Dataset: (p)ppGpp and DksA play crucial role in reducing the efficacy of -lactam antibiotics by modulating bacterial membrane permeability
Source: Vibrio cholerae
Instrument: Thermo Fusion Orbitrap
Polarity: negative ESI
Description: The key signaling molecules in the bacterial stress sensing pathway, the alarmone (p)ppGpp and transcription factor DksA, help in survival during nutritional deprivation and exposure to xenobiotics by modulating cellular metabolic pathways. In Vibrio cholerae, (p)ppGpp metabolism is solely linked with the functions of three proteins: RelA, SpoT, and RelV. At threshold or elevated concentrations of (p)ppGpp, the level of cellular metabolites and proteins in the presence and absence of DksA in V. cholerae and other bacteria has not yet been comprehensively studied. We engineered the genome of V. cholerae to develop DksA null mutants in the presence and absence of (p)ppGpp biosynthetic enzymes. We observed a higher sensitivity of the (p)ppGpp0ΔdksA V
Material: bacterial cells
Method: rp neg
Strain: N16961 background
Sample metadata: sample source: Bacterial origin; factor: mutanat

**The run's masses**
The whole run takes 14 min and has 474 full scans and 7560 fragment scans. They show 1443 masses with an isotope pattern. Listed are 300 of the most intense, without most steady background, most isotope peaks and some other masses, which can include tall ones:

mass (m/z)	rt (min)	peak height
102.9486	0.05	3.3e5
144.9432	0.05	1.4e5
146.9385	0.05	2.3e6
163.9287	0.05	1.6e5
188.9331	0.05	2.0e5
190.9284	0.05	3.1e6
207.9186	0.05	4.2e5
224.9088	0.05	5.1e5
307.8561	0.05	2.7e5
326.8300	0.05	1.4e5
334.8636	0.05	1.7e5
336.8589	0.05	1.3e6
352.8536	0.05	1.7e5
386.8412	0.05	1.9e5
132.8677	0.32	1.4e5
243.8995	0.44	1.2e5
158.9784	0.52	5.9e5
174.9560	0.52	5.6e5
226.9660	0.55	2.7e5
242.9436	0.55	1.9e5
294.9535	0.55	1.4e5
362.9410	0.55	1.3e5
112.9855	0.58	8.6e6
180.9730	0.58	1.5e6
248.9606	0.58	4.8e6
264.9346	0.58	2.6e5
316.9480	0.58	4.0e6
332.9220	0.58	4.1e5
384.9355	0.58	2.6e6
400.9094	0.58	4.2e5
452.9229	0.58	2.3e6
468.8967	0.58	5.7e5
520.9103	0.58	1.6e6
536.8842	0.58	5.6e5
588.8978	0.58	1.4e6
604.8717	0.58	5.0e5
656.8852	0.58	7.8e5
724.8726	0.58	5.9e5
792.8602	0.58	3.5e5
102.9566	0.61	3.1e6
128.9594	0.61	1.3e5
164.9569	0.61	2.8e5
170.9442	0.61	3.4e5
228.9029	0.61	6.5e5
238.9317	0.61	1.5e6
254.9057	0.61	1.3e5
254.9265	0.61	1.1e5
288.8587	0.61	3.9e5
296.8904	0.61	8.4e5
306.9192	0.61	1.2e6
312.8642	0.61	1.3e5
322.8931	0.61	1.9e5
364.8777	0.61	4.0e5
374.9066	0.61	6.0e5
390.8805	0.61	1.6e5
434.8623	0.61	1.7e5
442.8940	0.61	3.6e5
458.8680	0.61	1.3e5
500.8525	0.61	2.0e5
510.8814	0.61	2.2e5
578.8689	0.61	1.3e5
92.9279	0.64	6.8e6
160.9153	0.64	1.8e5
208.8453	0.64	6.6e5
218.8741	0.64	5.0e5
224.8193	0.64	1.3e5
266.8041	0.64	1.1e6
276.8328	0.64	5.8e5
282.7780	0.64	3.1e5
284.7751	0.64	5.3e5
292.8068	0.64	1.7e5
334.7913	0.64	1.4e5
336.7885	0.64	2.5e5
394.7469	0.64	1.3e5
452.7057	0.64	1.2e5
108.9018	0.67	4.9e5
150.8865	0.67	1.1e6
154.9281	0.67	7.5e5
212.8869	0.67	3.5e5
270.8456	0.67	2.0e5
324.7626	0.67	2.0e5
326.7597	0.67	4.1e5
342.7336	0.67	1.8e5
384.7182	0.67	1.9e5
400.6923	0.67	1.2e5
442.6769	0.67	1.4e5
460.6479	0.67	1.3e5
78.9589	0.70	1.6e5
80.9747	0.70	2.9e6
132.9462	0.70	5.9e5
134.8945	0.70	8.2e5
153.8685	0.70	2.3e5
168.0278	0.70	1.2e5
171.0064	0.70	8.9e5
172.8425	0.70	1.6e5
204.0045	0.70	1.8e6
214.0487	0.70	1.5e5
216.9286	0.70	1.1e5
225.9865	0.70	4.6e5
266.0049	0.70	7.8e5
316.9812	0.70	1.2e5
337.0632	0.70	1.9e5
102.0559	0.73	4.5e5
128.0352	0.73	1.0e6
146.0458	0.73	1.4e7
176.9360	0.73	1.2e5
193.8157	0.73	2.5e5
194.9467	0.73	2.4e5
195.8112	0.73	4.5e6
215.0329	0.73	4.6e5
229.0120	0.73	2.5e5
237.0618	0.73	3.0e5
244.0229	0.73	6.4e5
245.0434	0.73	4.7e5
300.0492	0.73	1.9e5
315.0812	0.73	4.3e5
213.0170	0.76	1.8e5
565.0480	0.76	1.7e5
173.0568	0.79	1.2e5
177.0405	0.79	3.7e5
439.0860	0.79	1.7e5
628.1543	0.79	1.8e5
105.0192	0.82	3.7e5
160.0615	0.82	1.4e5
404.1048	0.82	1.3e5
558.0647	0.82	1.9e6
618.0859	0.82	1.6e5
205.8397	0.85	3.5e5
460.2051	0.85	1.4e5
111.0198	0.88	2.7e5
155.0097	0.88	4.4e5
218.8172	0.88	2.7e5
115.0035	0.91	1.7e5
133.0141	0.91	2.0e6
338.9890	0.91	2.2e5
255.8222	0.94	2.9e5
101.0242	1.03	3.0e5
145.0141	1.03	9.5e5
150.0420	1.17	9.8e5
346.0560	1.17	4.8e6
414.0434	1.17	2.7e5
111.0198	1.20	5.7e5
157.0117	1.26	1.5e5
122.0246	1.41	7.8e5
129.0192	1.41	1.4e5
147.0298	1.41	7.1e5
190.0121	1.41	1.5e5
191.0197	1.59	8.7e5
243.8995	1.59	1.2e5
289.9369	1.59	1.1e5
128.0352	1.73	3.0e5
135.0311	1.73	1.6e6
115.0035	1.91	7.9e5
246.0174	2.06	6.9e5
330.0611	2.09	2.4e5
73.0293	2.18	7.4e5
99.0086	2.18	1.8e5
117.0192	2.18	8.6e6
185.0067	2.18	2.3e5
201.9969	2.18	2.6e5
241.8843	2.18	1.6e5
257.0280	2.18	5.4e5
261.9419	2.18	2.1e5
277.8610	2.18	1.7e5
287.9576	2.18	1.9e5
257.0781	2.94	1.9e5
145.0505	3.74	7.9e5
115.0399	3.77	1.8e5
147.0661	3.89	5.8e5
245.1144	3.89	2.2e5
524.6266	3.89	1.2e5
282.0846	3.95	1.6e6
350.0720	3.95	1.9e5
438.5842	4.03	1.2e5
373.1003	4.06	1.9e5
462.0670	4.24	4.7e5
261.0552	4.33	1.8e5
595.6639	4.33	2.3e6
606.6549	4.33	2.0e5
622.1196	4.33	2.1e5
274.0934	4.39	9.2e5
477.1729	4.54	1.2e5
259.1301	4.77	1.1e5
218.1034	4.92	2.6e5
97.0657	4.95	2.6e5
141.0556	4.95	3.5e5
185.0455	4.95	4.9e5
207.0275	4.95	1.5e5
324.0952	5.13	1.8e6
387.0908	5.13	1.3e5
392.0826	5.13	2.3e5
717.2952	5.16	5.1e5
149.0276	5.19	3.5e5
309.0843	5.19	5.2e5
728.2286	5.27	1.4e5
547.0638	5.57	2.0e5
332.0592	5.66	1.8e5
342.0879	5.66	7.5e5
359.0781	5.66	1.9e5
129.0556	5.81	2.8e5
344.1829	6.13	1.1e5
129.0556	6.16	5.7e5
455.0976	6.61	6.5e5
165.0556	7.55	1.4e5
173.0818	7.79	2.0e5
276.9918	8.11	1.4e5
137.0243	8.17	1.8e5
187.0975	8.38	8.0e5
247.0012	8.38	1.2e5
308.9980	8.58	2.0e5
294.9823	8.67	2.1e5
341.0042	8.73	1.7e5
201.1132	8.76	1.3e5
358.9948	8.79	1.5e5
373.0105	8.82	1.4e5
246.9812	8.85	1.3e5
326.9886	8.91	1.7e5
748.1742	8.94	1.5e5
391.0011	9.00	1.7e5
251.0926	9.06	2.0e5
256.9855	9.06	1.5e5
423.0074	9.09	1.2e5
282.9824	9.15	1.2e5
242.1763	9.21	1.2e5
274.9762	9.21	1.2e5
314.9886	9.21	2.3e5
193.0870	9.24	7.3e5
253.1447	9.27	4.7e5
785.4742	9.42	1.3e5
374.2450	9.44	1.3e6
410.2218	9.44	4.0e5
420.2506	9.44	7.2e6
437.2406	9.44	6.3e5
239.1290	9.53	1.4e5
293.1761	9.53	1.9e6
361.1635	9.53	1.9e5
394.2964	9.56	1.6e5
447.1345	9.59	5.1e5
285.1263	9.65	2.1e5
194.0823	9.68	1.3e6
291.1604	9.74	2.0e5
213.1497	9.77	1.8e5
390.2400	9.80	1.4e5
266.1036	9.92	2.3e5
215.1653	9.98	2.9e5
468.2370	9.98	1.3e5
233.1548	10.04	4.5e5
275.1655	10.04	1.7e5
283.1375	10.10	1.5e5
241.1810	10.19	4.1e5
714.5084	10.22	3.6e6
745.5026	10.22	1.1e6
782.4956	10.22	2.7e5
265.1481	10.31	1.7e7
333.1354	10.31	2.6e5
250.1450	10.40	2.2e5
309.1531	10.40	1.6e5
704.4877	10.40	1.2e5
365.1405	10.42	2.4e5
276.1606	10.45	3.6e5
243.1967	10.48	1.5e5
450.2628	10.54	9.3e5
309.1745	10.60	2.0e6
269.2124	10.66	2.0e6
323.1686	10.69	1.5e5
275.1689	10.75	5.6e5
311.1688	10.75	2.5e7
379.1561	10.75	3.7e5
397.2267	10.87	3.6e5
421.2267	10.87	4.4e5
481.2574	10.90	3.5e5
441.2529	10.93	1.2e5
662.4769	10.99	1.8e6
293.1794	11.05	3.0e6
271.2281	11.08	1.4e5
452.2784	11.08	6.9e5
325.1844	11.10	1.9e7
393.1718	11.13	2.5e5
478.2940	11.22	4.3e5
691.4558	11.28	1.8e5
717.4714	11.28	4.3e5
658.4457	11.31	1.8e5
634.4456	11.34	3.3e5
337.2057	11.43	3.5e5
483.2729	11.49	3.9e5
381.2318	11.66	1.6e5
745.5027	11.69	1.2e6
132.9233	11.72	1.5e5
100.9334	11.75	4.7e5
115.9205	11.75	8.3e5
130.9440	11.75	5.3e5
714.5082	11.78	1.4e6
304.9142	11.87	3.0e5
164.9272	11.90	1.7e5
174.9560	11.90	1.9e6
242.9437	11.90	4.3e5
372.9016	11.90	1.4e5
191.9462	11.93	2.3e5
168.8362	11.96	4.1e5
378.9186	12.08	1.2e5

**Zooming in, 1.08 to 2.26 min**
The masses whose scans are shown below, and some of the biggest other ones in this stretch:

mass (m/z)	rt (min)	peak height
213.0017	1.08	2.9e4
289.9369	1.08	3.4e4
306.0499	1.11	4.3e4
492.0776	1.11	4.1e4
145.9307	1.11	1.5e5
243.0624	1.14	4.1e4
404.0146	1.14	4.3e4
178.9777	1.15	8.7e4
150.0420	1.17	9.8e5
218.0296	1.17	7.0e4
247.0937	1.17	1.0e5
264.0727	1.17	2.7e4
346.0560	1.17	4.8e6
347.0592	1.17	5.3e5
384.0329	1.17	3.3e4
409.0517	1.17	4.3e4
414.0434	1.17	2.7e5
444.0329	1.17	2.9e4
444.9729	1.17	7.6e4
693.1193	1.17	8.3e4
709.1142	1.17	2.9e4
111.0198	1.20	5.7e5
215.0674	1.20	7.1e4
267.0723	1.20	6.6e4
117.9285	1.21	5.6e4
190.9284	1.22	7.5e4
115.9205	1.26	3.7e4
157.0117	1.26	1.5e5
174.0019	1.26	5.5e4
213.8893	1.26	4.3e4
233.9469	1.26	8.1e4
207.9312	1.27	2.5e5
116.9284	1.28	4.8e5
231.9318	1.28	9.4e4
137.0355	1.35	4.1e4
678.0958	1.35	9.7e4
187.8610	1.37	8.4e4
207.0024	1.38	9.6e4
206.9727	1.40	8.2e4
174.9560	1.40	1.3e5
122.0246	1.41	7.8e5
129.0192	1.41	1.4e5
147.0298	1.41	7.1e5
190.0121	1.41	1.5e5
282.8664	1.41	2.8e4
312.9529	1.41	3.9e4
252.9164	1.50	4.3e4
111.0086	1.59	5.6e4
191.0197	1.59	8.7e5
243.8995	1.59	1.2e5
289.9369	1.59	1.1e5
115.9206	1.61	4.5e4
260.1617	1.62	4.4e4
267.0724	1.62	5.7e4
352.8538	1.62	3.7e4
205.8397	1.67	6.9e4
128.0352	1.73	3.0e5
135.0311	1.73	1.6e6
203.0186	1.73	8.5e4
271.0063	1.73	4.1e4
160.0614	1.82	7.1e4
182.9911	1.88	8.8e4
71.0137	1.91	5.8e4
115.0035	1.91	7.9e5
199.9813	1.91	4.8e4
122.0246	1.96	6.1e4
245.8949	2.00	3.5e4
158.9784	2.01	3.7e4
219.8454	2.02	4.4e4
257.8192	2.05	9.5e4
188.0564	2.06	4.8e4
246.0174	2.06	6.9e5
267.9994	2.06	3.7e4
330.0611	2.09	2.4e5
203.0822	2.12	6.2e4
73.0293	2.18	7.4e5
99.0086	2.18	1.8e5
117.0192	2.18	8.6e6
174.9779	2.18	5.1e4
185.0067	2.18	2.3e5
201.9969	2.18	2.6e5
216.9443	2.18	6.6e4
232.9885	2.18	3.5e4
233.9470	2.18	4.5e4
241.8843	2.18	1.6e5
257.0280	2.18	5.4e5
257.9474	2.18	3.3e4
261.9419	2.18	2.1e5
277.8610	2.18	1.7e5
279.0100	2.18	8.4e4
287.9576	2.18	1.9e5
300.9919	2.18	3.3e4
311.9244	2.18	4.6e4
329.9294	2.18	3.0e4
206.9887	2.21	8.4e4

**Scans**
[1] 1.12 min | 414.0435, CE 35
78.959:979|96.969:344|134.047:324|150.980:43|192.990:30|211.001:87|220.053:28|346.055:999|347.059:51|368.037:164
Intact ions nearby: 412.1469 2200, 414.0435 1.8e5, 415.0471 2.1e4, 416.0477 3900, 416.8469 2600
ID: Ion formula C11H14N5NaO9P-; adduct and structure open. Estimated probability 0.98. Likely class: Purine nucleotides. This ion alone may not settle the call.
Peak assignments: m/z 78.959 O3P-; m/z 96.969 H2O4P-; m/z 346.055 C10H13N5O7P- (CHNaO2 lost); m/z 368.037 C10H12N5NaO7P- (CH2O2 lost)

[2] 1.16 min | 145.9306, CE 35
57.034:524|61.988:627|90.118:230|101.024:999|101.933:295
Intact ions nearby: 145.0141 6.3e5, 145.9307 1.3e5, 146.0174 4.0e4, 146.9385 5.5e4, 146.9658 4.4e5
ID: Reads as inorganic or metal-containing ion. A better scan would help confirm this. Estimated probability 0.78.

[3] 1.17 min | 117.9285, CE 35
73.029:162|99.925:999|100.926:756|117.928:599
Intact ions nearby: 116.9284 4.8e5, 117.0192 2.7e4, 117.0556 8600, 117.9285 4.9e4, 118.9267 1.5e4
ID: Reads as inorganic or metal-containing ion. Estimated probability 0.80.

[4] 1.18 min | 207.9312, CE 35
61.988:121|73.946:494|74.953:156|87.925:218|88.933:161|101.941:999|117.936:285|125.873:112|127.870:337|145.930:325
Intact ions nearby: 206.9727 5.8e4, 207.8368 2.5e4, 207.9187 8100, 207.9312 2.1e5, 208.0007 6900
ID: Reads as inorganic or metal-containing ion. Estimated probability 0.80.

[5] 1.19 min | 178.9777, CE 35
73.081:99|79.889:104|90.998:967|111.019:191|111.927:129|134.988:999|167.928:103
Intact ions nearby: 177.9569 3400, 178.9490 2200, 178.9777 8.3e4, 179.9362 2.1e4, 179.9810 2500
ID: Losses from the precursor: CO2 to 134.988.

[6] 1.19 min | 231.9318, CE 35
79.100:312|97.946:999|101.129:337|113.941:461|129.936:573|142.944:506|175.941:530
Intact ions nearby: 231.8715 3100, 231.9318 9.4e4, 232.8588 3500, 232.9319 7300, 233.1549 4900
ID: Reads as inorganic or metal-containing ion. Estimated probability 0.80.

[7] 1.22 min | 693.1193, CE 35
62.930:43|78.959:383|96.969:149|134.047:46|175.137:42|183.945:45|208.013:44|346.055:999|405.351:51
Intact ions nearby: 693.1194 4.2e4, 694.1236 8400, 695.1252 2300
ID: Ion formula C20H27N10O14P2-; adduct and structure open. Estimated probability 0.98. Likely class: Purine nucleotides.
Peak assignments: m/z 78.959 O3P-; m/z 96.969 H2O4P-; m/z 134.047 C5H4N5-; m/z 208.013 C4H7N3O5P-

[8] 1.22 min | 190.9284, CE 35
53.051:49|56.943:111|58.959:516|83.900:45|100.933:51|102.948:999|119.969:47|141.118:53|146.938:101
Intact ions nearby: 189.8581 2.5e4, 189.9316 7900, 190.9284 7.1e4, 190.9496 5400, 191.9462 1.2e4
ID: Reads as inorganic or metal-containing ion. Estimated probability 0.80.

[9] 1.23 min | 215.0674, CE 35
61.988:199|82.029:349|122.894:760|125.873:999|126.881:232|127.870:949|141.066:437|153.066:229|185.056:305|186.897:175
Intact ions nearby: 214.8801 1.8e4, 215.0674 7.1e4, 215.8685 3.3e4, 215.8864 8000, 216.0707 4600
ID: Ion formula C8H11N2O5-; adduct and structure open. Much of the strong signal is not assigned to this ion.

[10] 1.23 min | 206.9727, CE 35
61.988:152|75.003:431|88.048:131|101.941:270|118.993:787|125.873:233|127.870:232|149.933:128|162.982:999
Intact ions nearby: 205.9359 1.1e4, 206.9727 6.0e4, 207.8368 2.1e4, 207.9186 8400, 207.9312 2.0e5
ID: Reads as inorganic or metal-containing ion. Estimated probability 0.80.

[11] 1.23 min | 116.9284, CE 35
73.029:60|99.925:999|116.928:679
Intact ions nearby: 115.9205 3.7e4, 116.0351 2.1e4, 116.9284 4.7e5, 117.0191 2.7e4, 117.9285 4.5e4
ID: Reads as inorganic or metal-containing ion. Estimated probability 0.65.

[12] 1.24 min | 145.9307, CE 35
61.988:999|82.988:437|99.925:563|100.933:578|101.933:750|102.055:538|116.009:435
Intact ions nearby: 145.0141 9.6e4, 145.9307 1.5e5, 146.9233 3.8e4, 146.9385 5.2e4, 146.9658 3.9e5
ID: Reads as inorganic or metal-containing ion. A better scan would help confirm this. Estimated probability 0.78.

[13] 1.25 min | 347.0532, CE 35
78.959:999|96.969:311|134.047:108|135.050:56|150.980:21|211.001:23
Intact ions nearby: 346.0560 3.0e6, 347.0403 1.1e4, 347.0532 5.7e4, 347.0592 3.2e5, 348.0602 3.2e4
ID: Reads as inorganic or metal-containing ion. Estimated probability 0.80. The spectrum may be mixed.

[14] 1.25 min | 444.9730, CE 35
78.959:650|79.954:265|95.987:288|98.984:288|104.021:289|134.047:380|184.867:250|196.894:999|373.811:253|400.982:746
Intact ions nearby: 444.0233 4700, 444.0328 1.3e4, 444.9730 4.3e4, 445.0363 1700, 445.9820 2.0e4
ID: Reads as inorganic or metal-containing ion. Estimated probability 0.65.

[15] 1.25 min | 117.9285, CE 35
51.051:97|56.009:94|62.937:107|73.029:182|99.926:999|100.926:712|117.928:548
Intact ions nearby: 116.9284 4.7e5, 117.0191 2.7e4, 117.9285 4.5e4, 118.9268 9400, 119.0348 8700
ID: Reads as inorganic or metal-containing ion. Estimated probability 0.80.

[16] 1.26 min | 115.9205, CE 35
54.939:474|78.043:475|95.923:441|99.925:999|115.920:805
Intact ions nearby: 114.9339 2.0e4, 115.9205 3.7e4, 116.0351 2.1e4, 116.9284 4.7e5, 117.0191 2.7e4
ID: Reads as inorganic or metal-containing ion. Estimated probability 0.65.

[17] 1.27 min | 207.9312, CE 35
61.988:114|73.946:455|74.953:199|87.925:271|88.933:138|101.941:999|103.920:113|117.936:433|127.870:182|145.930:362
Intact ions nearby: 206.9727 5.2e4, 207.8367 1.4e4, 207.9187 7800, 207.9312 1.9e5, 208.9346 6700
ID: Reads as inorganic or metal-containing ion. Estimated probability 0.80.

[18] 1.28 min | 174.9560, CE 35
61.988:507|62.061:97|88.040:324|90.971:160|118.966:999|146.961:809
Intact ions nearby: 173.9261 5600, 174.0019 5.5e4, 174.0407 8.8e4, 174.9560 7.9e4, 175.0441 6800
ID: Reads as inorganic or metal-containing ion. Estimated probability 0.80.

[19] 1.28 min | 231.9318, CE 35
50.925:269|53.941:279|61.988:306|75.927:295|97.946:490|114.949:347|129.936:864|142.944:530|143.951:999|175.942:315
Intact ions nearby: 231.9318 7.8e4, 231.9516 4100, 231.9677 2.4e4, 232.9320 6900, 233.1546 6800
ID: Reads as inorganic or metal-containing ion. Estimated probability 0.65.

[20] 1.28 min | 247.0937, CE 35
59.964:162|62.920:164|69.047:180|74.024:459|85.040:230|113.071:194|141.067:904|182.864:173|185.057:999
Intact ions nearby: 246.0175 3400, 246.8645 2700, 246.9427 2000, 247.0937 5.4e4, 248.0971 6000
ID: [M-H]- of C9H16N2O6; a weak lead is Glu-Thr, CC(O)C(NC(=O)C(N)CCC(=O)O)C(=O)O or something close to it. Estimated probability 0.57.
Peak assignments: m/z 74.024 C2H4NO2- (C7H11NO4 lost); m/z 85.040 C3H5N2O- (C6H10O5 lost); m/z 113.071 C5H9N2O- (C4H6O5 lost); m/z 141.067 C6H9N2O2- (C3H6O4 lost); m/z 185.057 C7H9N2O4- (C2H6O2 lost)

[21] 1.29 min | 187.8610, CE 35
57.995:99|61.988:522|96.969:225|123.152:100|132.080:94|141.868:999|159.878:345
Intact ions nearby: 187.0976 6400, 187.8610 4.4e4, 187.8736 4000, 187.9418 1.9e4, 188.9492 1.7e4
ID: Reads as inorganic or metal-containing ion. Estimated probability 0.80.

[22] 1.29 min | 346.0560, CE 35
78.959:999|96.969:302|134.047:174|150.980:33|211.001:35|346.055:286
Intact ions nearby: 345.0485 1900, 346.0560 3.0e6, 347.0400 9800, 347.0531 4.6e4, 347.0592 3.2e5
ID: C10H14N5O7P, seen as [M-H]-. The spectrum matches adenosine 5'-monophosphate, O1C(COP(=O)(O)O)C(O)C(O)C1n1cnc2c(N)ncnc21 (MSI level 2). The isomer 3'-AMP (Nc1ncnc2c1ncn2C1OC(CO)C(OP(=O)(O)O)C1O) fits about as well.
Peak assignments: m/z 78.959 O3P-; m/z 96.969 H2O4P-; m/z 134.047 C5H4N5-; m/z 150.980 C3H4O5P- (C7H9N5O2 lost); m/z 211.001 C5H8O7P- (C5H5N5 lost); m/z 346.055 C10H13N5O7P- (precursor)

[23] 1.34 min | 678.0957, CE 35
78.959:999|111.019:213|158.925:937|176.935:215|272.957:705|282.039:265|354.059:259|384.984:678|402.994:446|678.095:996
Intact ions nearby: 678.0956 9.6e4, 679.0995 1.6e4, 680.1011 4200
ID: Likely formula C20H31N3O19P2 ([M-H]-, ion C20H30N3O19P2-). Estimated probability 0.98. Likely class: Pyrimidine nucleotides.
Candidates for C20H31N3O19P2 [M-H]-, with the chance of each: UDP-N-acetylmuramic acid, CC(=O)NC1C(OP(=O)(O)OP(=O)(O)OCC2OC(n3ccc(=O)[nH]c3=O)C(O)C2O)OC(CO)C(O)C1OC(C)C(=O)O (0.52); CC(=O)NC1C(OP(=O)(O)OP(=O)(O)OCC2OC(n3ccc(=O)[nH]c3=O)C(O)C2O)OC(CO)C(O)C1OC(=O)CCO (0.07); none of these (0.41)
Peak assignments: m/z 78.959 O3P-; m/z 111.019 C4H3N2O2-; m/z 282.039 C8H13NO8P-; m/z 354.059 C11H17NO10P-; m/z 678.095 C20H30N3O19P2- (precursor)

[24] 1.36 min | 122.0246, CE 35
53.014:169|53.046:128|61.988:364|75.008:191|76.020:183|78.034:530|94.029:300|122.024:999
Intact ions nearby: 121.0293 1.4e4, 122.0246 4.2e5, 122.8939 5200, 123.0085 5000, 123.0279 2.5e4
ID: Ion formula C6H4NO2-; adduct and structure open. Estimated probability 1.00. Likely class: Pyridines and derivatives.
Peak assignments: m/z 78.034 C5H4N- (CO2 lost); m/z 94.029 C5H4NO- (CO lost); m/z 122.024 C6H4NO2- (precursor)

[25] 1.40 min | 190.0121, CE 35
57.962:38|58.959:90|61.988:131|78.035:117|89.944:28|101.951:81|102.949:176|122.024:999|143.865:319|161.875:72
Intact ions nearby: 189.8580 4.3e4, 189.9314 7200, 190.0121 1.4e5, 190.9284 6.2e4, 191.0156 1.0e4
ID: Ion formula C7H5NNaO4-; adduct and structure open. This ion alone may not settle the call. Estimated probability 0.96.
Peak assignments: m/z 78.035 C5H4N- (C2HNaO4 lost); m/z 122.024 C6H4NO2- (CHNaO2 lost)

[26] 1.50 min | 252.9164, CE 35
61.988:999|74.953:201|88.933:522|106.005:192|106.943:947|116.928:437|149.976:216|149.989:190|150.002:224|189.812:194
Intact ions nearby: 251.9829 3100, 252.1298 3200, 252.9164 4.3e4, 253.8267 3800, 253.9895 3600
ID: Reads as inorganic or metal-containing ion. Estimated probability 0.80.

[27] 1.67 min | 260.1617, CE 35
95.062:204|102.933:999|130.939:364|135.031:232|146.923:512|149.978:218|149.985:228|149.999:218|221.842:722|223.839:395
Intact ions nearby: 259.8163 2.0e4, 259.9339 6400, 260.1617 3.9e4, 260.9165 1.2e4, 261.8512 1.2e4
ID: No annotation.

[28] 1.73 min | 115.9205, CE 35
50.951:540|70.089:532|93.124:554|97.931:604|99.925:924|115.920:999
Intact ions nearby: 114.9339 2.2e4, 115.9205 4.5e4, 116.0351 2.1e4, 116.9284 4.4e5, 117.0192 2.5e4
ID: Reads as inorganic or metal-containing ion. Estimated probability 0.65.

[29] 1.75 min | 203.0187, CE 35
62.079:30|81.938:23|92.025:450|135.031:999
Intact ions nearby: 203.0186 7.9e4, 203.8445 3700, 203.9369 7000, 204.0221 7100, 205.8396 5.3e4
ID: Likely formula C5H4N4O ([M-H+HCOONa]-, ion C6H4N4NaO3-). Estimated probability 0.93. Likely class: Imidazopyrimidines. This ion alone may not settle the call.
Peak assignments: m/z 92.025 C4H2N3- (C2H2NNaO3 lost); m/z 135.031 C5H3N4O- (CHNaO2 lost)

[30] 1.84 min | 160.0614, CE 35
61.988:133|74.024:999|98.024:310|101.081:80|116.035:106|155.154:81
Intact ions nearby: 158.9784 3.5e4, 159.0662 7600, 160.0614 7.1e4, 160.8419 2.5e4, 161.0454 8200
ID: Ion formula C6H10NO4-; adduct and structure open. Estimated probability 0.90. Likely class: Carboxylic acids and derivatives.
Peak assignments: m/z 74.024 C2H4NO2- (C4H6O2 lost); m/z 98.024 C4H4NO2- (C2H6O2 lost); m/z 116.035 C4H6NO3- (C2H4O lost)

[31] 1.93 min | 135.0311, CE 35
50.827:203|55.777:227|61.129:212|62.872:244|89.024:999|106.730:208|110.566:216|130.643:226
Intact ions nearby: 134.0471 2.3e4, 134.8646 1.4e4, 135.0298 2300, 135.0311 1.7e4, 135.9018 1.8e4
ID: Appears at about the same time as scan 29, and together they fit one molecule, C5H4N4O, as [M-H+HCOONa]- there and [M-H]- here. That would make the ion C5H3N4O-.

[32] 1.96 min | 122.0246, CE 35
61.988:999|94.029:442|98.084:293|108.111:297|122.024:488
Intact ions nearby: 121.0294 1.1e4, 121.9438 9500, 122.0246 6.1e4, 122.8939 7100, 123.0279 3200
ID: Ion formula probably C6H4NO2-. A better scan would help confirm this. Much of the strong signal is not assigned to this ion.

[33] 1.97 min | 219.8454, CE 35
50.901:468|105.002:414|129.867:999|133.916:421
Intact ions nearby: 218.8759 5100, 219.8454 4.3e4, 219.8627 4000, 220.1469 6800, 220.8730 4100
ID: Reads as inorganic or metal-containing ion. Estimated probability 0.65.

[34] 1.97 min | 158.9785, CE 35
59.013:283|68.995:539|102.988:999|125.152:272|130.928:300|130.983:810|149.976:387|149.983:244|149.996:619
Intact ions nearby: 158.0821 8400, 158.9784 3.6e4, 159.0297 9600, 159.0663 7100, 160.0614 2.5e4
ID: Reads as magnesium adduct ion (MgC3H3O6-). A better scan would help confirm this. Estimated probability 0.84.

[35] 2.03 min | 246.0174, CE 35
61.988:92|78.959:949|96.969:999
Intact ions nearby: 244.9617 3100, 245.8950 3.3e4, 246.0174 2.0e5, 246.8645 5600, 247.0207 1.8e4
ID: Likely Pyridoxal 5'-phosphate, Cc1ncc(COP(=O)(O)O)c(C=O)c1O (C8H10NO6P, [M-H]-). Estimated probability 0.78.
Candidates for C8H10NO6P [M-H]-, with the chance of each: Pyridoxal 5'-phosphate, Cc1ncc(COP(=O)(O)O)c(C=O)c1O (0.78); 2-(4-nitrophenyl)ethyl dihydrogen phosphate, O=[N+]([O-])c1ccc(CCOP(=O)(O)O)cc1 (0.07); none of these (0.15)
Peak assignments: m/z 78.959 O3P- metaphosphate; m/z 96.969 H2O4P- dihydrogen phosphate

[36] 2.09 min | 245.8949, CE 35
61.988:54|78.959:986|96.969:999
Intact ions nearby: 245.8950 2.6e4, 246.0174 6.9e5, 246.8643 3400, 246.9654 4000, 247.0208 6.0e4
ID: Reads as inorganic or metal-containing ion. Estimated probability 0.65. The spectrum may be mixed.

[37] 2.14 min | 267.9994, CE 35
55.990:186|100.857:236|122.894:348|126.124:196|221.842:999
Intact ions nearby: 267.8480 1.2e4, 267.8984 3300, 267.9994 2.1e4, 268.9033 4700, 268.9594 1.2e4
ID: Elutes with scan 35, and together they fit one molecule, C8H10NO6P, as [M-H]- there and [M+Na-2H]- here. That would make the ion C8H8NNaO6P-.

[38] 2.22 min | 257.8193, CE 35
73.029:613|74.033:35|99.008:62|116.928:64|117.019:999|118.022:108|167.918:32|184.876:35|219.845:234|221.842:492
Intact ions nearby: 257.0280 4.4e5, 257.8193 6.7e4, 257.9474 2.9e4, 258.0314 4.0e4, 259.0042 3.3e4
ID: Reads as inorganic or metal-containing ion. A better scan would help confirm this. Estimated probability 0.78. The spectrum may be mixed.

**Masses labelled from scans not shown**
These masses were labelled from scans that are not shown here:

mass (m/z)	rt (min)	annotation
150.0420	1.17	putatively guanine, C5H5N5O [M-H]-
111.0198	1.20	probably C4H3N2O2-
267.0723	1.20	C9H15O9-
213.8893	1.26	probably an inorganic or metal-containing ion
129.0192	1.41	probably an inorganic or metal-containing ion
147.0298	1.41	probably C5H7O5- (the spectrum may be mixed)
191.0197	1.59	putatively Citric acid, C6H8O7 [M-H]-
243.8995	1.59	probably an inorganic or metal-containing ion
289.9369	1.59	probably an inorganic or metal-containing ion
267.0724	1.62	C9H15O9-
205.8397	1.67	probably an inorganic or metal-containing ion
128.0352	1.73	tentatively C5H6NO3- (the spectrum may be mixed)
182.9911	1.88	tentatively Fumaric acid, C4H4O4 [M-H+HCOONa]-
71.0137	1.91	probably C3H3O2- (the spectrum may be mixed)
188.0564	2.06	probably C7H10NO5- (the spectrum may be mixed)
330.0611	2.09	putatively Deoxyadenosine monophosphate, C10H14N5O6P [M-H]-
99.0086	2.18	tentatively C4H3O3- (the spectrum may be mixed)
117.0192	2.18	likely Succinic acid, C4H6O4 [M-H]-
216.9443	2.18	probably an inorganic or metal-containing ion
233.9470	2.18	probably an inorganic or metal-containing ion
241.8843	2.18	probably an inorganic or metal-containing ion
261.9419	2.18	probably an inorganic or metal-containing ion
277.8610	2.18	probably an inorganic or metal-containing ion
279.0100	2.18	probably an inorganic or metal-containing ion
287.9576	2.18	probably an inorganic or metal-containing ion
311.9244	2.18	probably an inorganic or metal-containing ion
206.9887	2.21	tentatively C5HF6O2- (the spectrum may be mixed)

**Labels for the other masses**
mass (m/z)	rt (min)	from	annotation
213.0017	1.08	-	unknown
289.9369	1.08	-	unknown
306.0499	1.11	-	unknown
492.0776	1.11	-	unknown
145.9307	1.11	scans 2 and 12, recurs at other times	probably an inorganic or metal-containing ion (perhaps background, or a peak's tail)
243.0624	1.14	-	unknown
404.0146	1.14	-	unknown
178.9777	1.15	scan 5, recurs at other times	unknown (perhaps background, or a peak's tail)
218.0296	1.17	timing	probably [M-H+HCOONa]- of the molecule that gives 150.0420 (putatively guanine)
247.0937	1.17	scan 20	tentatively Glu-Thr or an isomer, C9H16N2O6 [M-H]-
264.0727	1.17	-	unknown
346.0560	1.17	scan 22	putatively adenosine 5'-monophosphate or an isomer, C10H14N5O7P [M-H]-
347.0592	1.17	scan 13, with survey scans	probably an isotope peak of 346.0560
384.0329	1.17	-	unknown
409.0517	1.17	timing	probably [M+NO3]- of the molecule that gives 346.0560 (putatively adenosine 5'-monophosphate or an isomer)
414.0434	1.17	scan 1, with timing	probably [M-H+HCOONa]- of the molecule that gives 346.0560 (putatively adenosine 5'-monophosphate or an isomer)
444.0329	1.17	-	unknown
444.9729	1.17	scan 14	probably an inorganic or metal-containing ion
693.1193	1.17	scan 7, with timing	probably [2M-H]- of the molecule that gives 346.0560 (putatively adenosine 5'-monophosphate or an isomer)
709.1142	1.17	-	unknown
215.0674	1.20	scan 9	probably C8H11N2O5- (the spectrum may be mixed)
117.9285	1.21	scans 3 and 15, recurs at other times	probably an inorganic or metal-containing ion (perhaps background, or a peak's tail)
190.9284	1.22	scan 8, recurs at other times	probably an inorganic or metal-containing ion (perhaps background, or a peak's tail)
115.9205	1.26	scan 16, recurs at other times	probably an inorganic or metal-containing ion (perhaps background, or a peak's tail)
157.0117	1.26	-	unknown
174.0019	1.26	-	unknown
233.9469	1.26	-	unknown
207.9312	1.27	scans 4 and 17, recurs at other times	probably an inorganic or metal-containing ion (perhaps background, or a peak's tail)
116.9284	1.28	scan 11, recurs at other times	probably an inorganic or metal-containing ion (perhaps background, or a peak's tail)
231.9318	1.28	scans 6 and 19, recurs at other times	probably an inorganic or metal-containing ion (perhaps background, or a peak's tail)
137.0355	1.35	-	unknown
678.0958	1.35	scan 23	probably C20H31N3O19P2 [M-H]-
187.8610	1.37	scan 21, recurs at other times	probably an inorganic or metal-containing ion (perhaps background, or a peak's tail)
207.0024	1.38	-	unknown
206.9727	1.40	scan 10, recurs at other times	probably an inorganic or metal-containing ion (perhaps background, or a peak's tail)
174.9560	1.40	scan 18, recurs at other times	probably an inorganic or metal-containing ion (perhaps background, or a peak's tail)
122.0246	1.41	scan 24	C6H4NO2-
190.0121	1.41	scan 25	probably C7H5NNaO4-
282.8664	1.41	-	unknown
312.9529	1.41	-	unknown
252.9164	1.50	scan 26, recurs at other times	probably an inorganic or metal-containing ion (perhaps background, or a peak's tail)
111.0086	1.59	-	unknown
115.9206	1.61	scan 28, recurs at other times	probably an inorganic or metal-containing ion (perhaps background, or a peak's tail)
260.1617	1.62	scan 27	unknown
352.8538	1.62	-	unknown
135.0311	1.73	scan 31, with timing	probably [M-H]- of the molecule that gives 203.0186 (C5H4N4O)
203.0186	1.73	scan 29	probably C5H4N4O [M-H+HCOONa]-
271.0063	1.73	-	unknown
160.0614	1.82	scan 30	C6H10NO4-
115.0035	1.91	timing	probably [M-H]- of the molecule that gives 182.9911 (tentatively Fumaric acid)
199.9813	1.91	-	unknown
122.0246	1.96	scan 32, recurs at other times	tentatively C6H4NO2- (the spectrum may be mixed) (perhaps background, or a peak's tail)
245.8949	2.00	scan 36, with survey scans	probably an isotope peak of 243.8995
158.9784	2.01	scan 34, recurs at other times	probably a magnesium adduct ion (perhaps background, or a peak's tail)
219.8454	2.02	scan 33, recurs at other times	probably an inorganic or metal-containing ion (perhaps background, or a peak's tail)
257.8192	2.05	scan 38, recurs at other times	probably an inorganic or metal-containing ion (perhaps background, or a peak's tail)
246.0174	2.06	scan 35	likely Pyridoxal 5'-phosphate, C8H10NO6P [M-H]-
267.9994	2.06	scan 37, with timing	probably [M+Na-2H]- of the molecule that gives 246.0174 (likely Pyridoxal 5'-phosphate)
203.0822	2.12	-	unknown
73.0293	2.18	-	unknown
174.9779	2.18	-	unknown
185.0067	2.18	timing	probably [M-H+HCOONa]- of the molecule that gives 117.0192 (likely Succinic acid)
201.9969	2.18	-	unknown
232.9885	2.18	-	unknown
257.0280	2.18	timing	probably [2M+Na-2H]- of the molecule that gives 117.0192 (likely Succinic acid)
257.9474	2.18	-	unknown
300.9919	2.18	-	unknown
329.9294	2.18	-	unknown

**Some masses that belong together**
- At 1.17 min, 4 masses probably come from one molecule, putatively adenosine 5'-monophosphate or an isomer (C10H14N5O7P): 346.0560 [M-H]-, 409.0517 [M+NO3]-, 414.0434 [M-H+HCOONa]- and 693.1193 [2M-H]-.
- At 1.17 min, 2 masses probably come from one molecule, putatively guanine (C5H5N5O): 150.0420 [M-H]- and 218.0296 [M-H+HCOONa]-.
- At 1.73 min, 2 masses probably come from one molecule, C5H4N4O: 203.0186 [M-H+HCOONa]- and 135.0311 [M-H]-.
- At 1.88 min, 2 masses probably come from one molecule, tentatively Fumaric acid (C4H4O4): 182.9911 [M-H+HCOONa]- and 115.0035 [M-H]-.
- At 2.06 min, 2 masses probably come from one molecule, likely Pyridoxal 5'-phosphate (C8H10NO6P): 246.0174 [M-H]- and 267.9994 [M+Na-2H]-.
- At 2.18 min, 3 masses probably come from one molecule, likely Succinic acid (C4H6O4): 117.0192 [M-H]-, 185.0067 [M-H+HCOONa]- and 257.0280 [2M+Na-2H]-.